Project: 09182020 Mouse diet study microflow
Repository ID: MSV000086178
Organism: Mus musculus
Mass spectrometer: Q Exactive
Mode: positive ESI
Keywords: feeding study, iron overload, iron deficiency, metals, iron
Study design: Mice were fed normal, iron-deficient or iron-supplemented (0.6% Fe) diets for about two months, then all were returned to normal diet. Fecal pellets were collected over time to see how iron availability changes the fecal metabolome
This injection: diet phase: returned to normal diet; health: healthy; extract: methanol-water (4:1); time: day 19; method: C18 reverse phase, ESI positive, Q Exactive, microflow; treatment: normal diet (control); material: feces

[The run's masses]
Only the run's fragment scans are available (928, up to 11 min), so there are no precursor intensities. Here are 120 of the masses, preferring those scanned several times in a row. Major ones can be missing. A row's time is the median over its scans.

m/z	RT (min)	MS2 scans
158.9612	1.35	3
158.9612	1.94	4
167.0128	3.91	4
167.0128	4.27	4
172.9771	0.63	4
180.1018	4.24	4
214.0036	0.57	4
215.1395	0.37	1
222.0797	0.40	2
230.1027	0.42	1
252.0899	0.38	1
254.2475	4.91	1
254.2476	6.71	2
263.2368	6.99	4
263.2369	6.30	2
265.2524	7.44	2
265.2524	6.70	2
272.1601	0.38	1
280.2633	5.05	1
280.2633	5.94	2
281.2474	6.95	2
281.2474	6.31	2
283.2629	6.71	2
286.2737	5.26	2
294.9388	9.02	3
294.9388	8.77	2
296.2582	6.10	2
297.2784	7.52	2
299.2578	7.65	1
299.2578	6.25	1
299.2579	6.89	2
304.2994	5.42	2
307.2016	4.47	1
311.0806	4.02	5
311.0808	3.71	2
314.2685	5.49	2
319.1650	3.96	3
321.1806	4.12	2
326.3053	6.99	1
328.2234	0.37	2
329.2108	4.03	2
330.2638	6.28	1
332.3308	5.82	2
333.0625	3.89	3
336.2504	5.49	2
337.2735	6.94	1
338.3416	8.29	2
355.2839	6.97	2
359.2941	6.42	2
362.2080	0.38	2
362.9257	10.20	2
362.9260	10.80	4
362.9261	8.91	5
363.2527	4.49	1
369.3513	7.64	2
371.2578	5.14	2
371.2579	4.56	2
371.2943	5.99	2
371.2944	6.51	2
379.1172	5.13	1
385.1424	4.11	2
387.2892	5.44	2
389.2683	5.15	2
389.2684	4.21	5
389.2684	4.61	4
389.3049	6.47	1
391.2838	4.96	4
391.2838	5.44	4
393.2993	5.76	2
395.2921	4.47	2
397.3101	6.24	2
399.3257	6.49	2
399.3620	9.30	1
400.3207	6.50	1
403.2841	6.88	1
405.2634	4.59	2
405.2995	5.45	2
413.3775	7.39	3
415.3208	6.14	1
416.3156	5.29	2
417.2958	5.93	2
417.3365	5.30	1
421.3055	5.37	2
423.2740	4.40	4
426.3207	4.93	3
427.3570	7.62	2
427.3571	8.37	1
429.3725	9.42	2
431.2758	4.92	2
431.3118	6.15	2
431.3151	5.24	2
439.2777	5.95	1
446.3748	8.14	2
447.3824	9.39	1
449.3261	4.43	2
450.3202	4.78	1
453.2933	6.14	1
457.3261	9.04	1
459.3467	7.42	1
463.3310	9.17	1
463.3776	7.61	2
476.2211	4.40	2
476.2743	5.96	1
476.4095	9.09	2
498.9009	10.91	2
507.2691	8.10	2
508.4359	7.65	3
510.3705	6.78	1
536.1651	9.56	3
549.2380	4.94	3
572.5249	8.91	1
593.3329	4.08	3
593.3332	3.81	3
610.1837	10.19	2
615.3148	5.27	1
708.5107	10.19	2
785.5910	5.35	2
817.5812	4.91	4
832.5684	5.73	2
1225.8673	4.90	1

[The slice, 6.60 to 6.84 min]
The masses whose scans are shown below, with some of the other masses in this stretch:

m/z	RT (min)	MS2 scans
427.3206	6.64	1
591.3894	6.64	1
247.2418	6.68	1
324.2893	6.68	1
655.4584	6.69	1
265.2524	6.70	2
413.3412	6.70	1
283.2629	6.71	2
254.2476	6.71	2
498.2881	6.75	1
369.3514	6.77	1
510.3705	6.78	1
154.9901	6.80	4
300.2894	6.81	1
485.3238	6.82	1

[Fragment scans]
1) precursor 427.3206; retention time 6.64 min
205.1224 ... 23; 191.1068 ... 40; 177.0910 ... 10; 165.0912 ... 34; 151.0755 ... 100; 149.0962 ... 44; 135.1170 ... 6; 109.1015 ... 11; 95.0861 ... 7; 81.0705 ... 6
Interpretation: The ion is C28H43O3+. Likely class: Prenol lipids. Possibly formed in the source.
Peak formulas, by exact mass:
81.0705: C6H9+
95.0861: C7H11+
109.1015: C8H13+
135.1170: C10H15+
149.0962: C10H13O+
151.0755: C9H11O2+
165.0912: C10H13O2+
177.0910: C11H13O2+
191.1068: C12H15O2+
205.1224: C13H17O2+

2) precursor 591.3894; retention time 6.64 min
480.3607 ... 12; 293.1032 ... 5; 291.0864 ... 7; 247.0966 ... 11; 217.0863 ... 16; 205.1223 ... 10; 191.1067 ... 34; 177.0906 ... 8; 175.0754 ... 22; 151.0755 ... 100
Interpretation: The ion is C34H55O8+. Likely class: Prenol lipids.
Peak formulas, by exact mass:
151.0755: C9H11O2+
175.0754: C11H11O2+
177.0906: C11H13O2+
191.1067: C12H15O2+
205.1223: C13H17O2+
217.0863: C13H13O3+
247.0966: C14H15O4+
291.0864: C15H15O6+
293.1032: C15H17O6+
480.3607: C32H48O3+•

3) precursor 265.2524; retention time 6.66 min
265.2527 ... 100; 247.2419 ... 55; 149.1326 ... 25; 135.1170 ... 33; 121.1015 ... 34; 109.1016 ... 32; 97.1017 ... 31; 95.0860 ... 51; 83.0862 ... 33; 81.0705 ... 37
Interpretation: The ion is C18H33O+. Likely class: Fatty Acyls.
Peak formulas, by exact mass:
81.0705: C6H9+
83.0862: C6H11+
95.0860: C7H11+
97.1017: C7H13+
109.1016: C8H13+
135.1170: C10H15+
149.1326: C11H17+
247.2419: C18H31+ (H2O lost)
265.2527: C18H33O+ precursor

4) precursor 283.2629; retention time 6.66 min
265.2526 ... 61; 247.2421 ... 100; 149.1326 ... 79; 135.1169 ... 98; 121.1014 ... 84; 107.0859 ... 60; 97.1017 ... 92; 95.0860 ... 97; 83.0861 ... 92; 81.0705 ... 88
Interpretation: The ion is C18H35O2+.
Peak formulas, by exact mass:
81.0705: C6H9+
83.0861: C6H11+
95.0860: C7H11+
97.1017: C7H13+
107.0859: C8H11+
135.1169: C10H15+
149.1326: C11H17+
247.2421: C18H31+ (2 H2O lost)
265.2526: C18H33O+ (H2O lost)

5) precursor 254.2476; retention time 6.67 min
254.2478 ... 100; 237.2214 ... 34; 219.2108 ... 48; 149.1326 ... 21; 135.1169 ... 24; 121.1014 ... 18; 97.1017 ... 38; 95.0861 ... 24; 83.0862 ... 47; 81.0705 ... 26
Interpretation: C16H32NO+; most likely C16H31NO as [M+H]+. No structure assigned. Likely class: Fatty Acyls.
Peak formulas, by exact mass:
81.0705: C6H9+
83.0862: C6H11+
95.0861: C7H11+
97.1017: C7H13+
135.1169: C10H15+
219.2108: C16H27+ (H2O + NH3 lost)
237.2214: C16H29O+ (NH3 lost)
254.2478: C16H32NO+ precursor

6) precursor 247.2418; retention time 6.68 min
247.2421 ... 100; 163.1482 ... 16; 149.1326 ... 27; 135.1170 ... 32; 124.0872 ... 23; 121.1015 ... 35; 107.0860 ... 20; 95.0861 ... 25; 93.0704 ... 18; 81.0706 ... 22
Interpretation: The ion is C18H31+.
Peak formulas, by exact mass:
81.0706: C6H9+
93.0704: C7H9+
95.0861: C7H11+
107.0860: C8H11+
135.1170: C10H15+
149.1326: C11H17+ (C7H14 lost)
163.1482: C12H19+ (C6H12 lost)
247.2421: C18H31+ precursor

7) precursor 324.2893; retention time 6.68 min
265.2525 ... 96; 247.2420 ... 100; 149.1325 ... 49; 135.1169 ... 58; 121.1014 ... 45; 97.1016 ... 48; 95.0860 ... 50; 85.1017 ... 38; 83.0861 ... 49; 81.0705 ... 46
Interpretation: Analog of FA 18:1 amide; mass difference +42.0106, +C2H2O. (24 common, 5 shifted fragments) That gives C20H37NO2 ([M+H]+). Treat the relationship as a lead only.
Peak formulas, by exact mass:
81.0705: C6H9+
83.0861: C6H11+
85.1017: C6H13+
95.0860: C7H11+
97.1016: C7H13+
135.1169: C10H15+
149.1325: C11H17+
247.2420: C18H31+ (C2H7NO2 lost)
265.2525: C18H33O+ (C2H5NO lost)

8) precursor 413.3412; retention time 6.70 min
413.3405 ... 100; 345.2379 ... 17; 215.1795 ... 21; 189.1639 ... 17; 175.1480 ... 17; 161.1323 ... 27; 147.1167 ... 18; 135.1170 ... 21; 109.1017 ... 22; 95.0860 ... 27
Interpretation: The ion is C28H45O2+. Likely class: Steroids and steroid derivatives.
Peak formulas, by exact mass:
95.0860: C7H11+
109.1017: C8H13+
135.1170: C10H15+
147.1167: C11H15+
161.1323: C12H17+
175.1480: C13H19+
189.1639: C14H21+
215.1795: C16H23+
413.3405: C28H45O2+ precursor

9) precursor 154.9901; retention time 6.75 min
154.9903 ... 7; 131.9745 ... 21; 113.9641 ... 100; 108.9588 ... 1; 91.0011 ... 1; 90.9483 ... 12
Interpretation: Likely inorganic or metal-containing ion.

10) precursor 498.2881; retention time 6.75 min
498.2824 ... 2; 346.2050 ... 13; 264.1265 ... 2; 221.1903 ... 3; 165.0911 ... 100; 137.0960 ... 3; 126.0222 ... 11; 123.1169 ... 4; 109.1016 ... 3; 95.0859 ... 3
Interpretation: C26H44NO6S+; most likely C26H43NO6S as [M+H]+. No structure assigned. Likely class: Prenol lipids.
Peak formulas, by exact mass:
126.0222: C2H8NO3S+
165.0911: C10H13O2+
346.2050: C17H32NO4S+
Candidates for C26H43NO6S [M+H]+, with the chance of each:
Cc1c(C)c2c(c(C)c1O)CCC(C)(CCCC(C)CCCC(C)C(=O)NCCS(=O)(=O)O)O2 (in silico), p=16%
not listed, p=84%

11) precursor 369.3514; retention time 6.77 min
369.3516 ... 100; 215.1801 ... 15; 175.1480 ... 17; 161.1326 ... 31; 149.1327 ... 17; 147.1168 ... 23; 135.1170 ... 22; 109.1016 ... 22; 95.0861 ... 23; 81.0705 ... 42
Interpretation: Tentatively 5-beta-cholestan-3-beta,6-beta-diol, CC(C)CCCC(C)C1CCC2C3CC(O)C4CC(O)CCC4(C)C3CCC12C or a related isomer (C27H48O2, [M+H-2H2O]+). Likely class: Steroids and steroid derivatives.
Peak formulas, by exact mass:
81.0705: C6H9+
95.0861: C7H11+
109.1016: C8H13+
135.1170: C10H15+
147.1168: C11H15+
149.1327: C11H17+
161.1326: C12H17+
175.1480: C13H19+
215.1801: C16H23+
369.3516: C27H45+ precursor

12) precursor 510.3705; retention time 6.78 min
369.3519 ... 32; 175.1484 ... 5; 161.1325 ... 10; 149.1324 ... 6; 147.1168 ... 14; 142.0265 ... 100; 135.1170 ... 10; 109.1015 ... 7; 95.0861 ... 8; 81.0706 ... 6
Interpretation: C29H52NO4P, [M+H]+, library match (level 2). SMILES CC(C)CCCC(C)C1CCC2C3CC=C4CC(OP(=O)(O)OCCN)CCC4(C)C3CCC12C.
Peak formulas, by exact mass:
81.0706: C6H9+
95.0861: C7H11+
109.1015: C8H13+
135.1170: C10H15+
142.0265: C2H9NO4P+
147.1168: C11H15+
149.1324: C11H17+
161.1325: C12H17+
175.1484: C13H19+
369.3519: C27H45+ (piece *C1CCC2(C)C(=CCC3C2CCC2(C)C(C(C)CCCC(C)C)CCC32)C1)

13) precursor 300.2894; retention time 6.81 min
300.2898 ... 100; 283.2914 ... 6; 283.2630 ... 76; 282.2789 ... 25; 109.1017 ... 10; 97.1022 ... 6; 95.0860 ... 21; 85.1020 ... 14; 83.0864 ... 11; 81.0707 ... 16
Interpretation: [M+H]+ of C18H37NO2; probably Palmitoylethanolamide, CCCCCCCCCCCCCCCC(=O)NCCO or a near isomer. Likely class: Organonitrogen compounds.
Peak formulas, by exact mass:
81.0707: C6H9+
83.0864: C6H11+
85.1020: C6H13+
95.0860: C7H11+
97.1022: C7H13+
109.1017: C8H13+
282.2789: C18H36NO+ (H2O lost)
283.2630: C18H35O2+ (NH3 lost)
300.2898: C18H38NO2+ precursor

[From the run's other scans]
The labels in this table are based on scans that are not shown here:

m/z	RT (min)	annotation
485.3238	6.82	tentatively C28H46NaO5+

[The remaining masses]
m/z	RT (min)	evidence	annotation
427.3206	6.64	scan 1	C28H43O3+
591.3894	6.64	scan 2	C34H55O8+
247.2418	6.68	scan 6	C18H31+
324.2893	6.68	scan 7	probably C20H37NO2 [M+H]+
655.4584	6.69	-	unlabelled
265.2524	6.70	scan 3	C18H33O+
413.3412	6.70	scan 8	C28H45O2+
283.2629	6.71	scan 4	C18H35O2+
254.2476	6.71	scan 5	probably C16H31NO [M+H]+
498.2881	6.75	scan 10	probably C26H43NO6S [M+H]+
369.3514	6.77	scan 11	tentatively 5-beta-cholestan-3-beta,6-beta-diol or an isomer, C27H48O2 [M+H-2H2O]+
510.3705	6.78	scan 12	putatively CC(C)CCCC(C)C1CCC2C3CC=C4CC(OP(=O)(O)OCCN)CCC4(C)C3CCC12C, C29H52NO4P [M+H]+
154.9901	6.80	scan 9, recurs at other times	probably an inorganic or metal-containing ion (perhaps background, or a peak's tail)
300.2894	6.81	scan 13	likely Palmitoylethanolamide or an isomer, C18H37NO2 [M+H]+